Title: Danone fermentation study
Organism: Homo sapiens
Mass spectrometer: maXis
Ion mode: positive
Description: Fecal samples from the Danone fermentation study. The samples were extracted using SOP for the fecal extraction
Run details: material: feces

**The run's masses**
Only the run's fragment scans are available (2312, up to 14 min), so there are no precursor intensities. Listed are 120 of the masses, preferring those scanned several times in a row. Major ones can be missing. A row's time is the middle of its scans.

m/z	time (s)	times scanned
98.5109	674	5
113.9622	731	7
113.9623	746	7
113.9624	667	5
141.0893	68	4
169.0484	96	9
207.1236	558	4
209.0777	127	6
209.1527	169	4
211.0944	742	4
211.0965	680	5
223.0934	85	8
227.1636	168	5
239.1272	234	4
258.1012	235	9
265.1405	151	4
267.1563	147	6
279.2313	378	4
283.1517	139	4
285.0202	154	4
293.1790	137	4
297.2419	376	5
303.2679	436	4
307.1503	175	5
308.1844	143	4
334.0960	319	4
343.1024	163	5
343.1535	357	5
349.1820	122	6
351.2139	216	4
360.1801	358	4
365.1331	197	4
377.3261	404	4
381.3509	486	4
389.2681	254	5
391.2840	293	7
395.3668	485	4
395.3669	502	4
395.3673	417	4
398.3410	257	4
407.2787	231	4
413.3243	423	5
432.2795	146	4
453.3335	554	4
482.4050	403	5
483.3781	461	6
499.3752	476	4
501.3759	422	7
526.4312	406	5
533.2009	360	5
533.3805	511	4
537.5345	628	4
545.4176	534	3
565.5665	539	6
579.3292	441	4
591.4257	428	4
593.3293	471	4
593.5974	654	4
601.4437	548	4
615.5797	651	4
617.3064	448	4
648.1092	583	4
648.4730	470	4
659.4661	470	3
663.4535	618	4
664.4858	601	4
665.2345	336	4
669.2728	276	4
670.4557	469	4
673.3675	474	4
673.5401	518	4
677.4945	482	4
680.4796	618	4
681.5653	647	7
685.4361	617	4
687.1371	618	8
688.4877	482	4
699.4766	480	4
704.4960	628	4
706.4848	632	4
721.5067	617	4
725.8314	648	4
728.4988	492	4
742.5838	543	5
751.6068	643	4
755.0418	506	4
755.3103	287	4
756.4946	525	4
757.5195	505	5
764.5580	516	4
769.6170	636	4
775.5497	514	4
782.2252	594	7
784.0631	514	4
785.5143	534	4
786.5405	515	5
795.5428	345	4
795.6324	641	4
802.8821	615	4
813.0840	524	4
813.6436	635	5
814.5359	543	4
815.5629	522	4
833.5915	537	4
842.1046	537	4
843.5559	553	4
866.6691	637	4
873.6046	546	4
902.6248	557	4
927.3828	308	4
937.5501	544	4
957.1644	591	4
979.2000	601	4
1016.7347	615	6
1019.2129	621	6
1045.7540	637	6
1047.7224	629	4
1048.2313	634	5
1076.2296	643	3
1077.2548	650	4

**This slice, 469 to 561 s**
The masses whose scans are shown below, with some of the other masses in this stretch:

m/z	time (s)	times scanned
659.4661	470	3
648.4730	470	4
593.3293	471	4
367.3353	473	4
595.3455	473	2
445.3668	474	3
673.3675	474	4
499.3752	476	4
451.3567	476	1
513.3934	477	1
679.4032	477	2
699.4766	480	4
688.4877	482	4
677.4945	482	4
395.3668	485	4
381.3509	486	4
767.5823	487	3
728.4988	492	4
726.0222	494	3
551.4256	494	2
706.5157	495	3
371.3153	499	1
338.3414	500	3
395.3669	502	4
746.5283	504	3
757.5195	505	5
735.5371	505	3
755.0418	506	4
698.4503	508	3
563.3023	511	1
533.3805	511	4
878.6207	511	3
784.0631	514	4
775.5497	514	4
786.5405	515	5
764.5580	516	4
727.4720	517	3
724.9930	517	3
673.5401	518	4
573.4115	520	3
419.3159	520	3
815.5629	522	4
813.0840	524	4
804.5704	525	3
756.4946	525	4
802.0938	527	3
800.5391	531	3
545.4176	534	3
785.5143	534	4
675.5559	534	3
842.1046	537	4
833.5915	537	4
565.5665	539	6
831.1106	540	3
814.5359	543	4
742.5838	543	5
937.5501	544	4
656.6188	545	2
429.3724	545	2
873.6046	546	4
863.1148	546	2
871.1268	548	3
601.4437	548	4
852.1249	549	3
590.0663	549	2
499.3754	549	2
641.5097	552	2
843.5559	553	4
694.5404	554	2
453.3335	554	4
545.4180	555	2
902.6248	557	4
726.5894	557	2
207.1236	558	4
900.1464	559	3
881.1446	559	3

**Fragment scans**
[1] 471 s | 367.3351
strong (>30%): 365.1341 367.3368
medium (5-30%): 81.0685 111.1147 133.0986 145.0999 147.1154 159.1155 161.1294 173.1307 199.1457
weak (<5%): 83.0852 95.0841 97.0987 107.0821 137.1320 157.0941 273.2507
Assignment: Small ions: 173.1307 C13H17+, 159.1155 C12H15+, 147.1154 C11H15+, 145.0999 C11H13+.

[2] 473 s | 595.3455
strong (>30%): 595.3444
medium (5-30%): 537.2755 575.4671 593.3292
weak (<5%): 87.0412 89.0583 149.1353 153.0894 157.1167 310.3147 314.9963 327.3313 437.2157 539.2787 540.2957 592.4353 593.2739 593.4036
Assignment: Best ion formula, uncertain: C30H52NaO10+. This ion alone may not settle the call.

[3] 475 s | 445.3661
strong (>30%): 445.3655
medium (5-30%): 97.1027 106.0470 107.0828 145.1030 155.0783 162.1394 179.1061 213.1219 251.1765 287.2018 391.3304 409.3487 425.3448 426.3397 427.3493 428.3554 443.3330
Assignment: Best ion formula, uncertain: C29H49O3+.

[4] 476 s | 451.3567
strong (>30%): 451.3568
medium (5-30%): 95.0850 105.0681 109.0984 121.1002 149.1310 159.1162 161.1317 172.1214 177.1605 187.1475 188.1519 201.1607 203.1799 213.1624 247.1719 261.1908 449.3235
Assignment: Ion formula C31H47O2+; adduct and structure open.

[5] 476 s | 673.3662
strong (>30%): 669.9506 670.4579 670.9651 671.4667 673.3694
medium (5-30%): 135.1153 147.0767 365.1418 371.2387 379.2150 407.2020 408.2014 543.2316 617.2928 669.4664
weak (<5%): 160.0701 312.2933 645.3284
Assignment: Best ion formula, uncertain: C39H54NaO8+. This ion alone may not settle the call. Much of the strong signal is not assigned to this ion.

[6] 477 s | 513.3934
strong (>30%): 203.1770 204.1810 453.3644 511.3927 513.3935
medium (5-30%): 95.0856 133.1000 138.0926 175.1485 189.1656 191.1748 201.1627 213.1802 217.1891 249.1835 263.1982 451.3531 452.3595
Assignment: Ion formula C33H53O4+; adduct and structure open.

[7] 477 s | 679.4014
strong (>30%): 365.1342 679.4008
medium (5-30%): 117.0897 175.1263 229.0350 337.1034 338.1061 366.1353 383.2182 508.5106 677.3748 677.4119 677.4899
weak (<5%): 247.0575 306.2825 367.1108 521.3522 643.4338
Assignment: Best ion formula, uncertain: C37H59O11+. This scan alone may not settle the call.

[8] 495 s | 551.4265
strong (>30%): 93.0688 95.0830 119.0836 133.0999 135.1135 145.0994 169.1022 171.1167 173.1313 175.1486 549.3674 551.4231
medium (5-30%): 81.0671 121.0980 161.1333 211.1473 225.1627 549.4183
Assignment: Ion formula C40H55O+; adduct and structure open. This scan alone may not settle the call.

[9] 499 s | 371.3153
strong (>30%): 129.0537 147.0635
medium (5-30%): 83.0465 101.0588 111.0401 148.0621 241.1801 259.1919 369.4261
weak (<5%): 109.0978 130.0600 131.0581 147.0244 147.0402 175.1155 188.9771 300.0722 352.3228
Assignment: Ion C22H43O4+, likely [M+H]+ of C22H42O4; structure open. This ion alone may not settle the call.
Peak assignments:
101.0588 C5H9O2+
129.0537 C6H9O3+
147.0635 C6H11O4+

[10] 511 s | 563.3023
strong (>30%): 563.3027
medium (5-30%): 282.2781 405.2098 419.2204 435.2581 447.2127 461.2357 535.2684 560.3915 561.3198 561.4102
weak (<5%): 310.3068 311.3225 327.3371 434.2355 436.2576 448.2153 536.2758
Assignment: Mass differences fit C2H4 to 535.2684.

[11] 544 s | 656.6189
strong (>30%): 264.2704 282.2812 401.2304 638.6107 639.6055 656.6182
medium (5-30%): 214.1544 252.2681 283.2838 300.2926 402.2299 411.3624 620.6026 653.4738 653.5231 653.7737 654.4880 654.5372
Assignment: Ion formula C40H82NO5+; adduct and structure open. This scan alone may not settle the call.

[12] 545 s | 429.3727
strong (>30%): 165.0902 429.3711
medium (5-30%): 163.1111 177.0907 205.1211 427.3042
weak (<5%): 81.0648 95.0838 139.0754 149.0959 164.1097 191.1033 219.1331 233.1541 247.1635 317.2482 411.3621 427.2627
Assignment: Ion formula C29H49O2+; adduct and structure open. This scan alone may not settle the call.
Peak assignments:
139.0754 C8H11O2+
149.0959 C10H13O+
163.1111 C11H15O+
165.0902 C10H13O2+
177.0907 C11H13O2+
205.1211 C13H17O2+
411.3621 C29H47O+ loss of H2O
429.3711 precursor

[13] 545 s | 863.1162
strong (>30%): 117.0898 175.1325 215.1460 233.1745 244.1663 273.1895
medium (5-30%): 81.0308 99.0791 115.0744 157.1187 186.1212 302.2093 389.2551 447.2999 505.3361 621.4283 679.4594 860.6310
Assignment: Not annotated.

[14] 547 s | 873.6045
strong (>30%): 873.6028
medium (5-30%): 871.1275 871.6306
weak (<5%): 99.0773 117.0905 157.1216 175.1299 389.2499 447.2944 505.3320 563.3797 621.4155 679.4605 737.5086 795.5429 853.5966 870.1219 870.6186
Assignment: Mass differences fit HF to 853.5966. Small ions: 157.1216 C9H17O2+, 117.0905 C6H13O2+.

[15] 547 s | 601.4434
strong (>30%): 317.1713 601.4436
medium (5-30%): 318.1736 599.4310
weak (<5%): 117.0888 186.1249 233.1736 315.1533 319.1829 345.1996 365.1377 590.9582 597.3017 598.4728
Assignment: Best ion formula, uncertain: C37H61O6+. This scan alone may not settle the call. Much of the strong signal is not assigned to this ion.

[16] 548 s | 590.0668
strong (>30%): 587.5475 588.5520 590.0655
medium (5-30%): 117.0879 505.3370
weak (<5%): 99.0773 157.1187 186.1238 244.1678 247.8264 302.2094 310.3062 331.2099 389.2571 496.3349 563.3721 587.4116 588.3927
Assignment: Likely inorganic or metal-containing ion. This scan alone may not settle the call.

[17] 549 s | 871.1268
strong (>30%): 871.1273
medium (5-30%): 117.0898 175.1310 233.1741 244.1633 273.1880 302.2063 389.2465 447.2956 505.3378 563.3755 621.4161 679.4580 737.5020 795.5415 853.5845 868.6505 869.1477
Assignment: No annotation.

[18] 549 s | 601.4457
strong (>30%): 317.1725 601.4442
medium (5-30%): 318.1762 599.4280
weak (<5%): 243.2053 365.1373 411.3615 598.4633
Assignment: Best ion formula, uncertain: C37H61O6+. This scan alone may not settle the call.
Peak assignments:
317.1725 C19H25O4+
601.4442 precursor

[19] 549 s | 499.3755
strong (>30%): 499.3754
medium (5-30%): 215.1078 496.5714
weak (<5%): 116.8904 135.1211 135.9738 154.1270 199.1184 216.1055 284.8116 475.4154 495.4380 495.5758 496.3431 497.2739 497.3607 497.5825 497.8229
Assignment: Best ion formula, uncertain: C30H52NaO4+. This scan alone may not settle the call.

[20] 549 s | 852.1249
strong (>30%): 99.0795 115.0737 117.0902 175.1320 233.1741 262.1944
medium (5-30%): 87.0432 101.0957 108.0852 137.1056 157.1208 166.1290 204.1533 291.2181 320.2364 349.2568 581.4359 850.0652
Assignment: Small ions: 101.0957 C6H13O+, 87.0432 C4H7O2+.

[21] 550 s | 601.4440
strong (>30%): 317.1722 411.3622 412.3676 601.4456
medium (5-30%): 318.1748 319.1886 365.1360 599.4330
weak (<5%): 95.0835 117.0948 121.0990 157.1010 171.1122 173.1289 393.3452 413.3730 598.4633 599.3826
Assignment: Best ion formula, uncertain: C37H61O6+. This scan alone may not settle the call.
Peak assignments:
317.1722 C19H25O4+
319.1886 C19H27O4+
411.3622 C29H47O+ loss of C8H14O5
601.4456 precursor

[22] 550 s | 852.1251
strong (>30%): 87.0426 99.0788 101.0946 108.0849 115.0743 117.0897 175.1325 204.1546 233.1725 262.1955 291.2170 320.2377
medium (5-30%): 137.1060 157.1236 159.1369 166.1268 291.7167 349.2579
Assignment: Small ions: 137.1060 C8H13N2+.

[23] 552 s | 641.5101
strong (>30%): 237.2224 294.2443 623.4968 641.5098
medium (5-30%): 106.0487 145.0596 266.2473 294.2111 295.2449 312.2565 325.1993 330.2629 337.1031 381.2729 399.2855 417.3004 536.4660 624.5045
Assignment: Ion formula C36H69N2O7+; adduct and structure open.

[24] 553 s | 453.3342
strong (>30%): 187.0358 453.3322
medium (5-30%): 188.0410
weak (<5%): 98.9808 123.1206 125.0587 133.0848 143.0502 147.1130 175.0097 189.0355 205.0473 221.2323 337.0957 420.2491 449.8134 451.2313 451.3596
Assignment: Best ion formula, uncertain: C30H45O3+. This scan alone may not settle the call.

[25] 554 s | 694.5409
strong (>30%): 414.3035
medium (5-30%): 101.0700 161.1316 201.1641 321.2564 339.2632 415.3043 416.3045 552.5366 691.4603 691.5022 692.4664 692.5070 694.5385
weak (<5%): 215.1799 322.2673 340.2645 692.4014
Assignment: Best ion formula, uncertain: C44H72NO5+. This scan alone may not settle the call.

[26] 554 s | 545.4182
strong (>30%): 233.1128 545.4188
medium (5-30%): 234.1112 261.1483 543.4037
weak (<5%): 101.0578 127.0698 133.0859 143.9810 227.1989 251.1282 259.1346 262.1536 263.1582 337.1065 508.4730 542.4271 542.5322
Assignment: Best ion formula, uncertain: C34H57O5+.

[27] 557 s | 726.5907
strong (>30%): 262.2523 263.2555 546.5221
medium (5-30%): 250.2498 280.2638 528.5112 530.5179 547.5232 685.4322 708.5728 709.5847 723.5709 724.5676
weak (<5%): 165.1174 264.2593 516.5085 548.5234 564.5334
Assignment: Tentatively the lipid HexCer 36:2;O2 (C42H79NO8, [M+H]+).
Peak assignments:
262.2523 C18H32N+
528.5112 C36H66NO+ loss of C6H14O7
546.5221 C36H68NO2+ loss of C6H12O6
564.5334 C36H70NO3+ loss of C6H10O5
708.5728 C42H78NO7+ loss of H2O
709.5847 C42H79NO7+•

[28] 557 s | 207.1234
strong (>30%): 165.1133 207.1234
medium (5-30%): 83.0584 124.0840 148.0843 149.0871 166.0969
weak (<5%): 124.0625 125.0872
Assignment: Ion C10H15N4O+, likely [M+H]+ of C10H14N4O; structure open. This scan alone may not settle the call.
Peak assignments:
165.1133 C8H13N4+ loss of C2H2O
166.0969 C8H12N3O+ loss of C2H3N
207.1234 precursor

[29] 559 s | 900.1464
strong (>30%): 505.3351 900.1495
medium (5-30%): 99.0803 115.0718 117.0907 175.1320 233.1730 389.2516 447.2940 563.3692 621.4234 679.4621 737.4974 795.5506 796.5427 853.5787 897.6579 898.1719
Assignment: Small ions: 117.0907 C6H13O2+, 99.0803 C6H11O+.

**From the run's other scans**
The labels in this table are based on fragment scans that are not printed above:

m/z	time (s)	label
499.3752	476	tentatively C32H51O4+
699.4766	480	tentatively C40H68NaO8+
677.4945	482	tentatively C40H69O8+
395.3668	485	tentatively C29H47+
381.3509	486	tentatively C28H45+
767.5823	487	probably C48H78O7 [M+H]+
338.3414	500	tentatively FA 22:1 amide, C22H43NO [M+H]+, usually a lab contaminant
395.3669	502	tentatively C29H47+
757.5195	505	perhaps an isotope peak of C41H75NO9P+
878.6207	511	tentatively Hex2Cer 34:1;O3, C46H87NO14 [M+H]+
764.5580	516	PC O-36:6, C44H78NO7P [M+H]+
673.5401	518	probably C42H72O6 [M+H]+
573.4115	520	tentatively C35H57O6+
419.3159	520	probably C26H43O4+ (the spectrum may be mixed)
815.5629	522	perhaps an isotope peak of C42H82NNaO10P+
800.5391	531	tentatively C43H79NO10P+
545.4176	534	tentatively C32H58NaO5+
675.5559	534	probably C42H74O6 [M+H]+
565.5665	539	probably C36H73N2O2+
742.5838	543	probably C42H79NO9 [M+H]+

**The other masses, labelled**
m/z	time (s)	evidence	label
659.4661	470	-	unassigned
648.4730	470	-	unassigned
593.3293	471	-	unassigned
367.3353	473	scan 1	unassigned
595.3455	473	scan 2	tentatively C30H52NaO10+
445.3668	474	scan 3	tentatively C29H49O3+
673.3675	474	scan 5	tentatively C39H54NaO8+ (the spectrum may be mixed)
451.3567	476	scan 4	probably C31H47O2+
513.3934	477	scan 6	probably C33H53O4+
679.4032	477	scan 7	tentatively C37H59O11+
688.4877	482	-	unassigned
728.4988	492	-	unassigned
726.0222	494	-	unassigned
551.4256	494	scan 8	probably C40H55O+
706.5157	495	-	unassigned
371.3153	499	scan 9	probably C22H42O4 [M+H]+
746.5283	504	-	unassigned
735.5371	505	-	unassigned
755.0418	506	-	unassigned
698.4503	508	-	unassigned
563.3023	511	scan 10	unassigned
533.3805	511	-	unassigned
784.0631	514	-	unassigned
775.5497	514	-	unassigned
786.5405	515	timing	probably [M+Na]+ of the molecule that gives 764.5580 (PC O-36:6)
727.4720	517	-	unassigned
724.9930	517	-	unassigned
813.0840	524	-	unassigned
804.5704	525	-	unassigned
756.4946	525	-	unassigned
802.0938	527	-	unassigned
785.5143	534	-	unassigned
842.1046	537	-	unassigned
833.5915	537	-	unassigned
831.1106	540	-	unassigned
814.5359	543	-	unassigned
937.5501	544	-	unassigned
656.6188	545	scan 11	probably C40H82NO5+
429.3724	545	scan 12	probably C29H49O2+
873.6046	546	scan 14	unassigned
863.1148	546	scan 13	unassigned
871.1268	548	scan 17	unassigned
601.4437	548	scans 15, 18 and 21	tentatively C37H61O6+ (the spectrum may be mixed)
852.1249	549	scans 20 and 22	unassigned
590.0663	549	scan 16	probably an inorganic or metal-containing ion
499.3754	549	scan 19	tentatively C30H52NaO4+
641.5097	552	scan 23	probably C36H69N2O7+
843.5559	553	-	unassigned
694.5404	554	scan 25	tentatively C44H72NO5+
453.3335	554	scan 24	tentatively C30H45O3+
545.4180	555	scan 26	tentatively C34H57O5+
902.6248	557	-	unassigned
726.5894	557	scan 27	tentatively HexCer 36:2;O2, C42H79NO8 [M+H]+
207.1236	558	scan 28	probably C10H14N4O [M+H]+
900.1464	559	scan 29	unassigned
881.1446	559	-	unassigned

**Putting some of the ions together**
- At 516 s, 2 masses probably come from one molecule, PC O-36:6 (C44H78NO7P): 764.5580 [M+H]+ and 786.5405 [M+Na]+.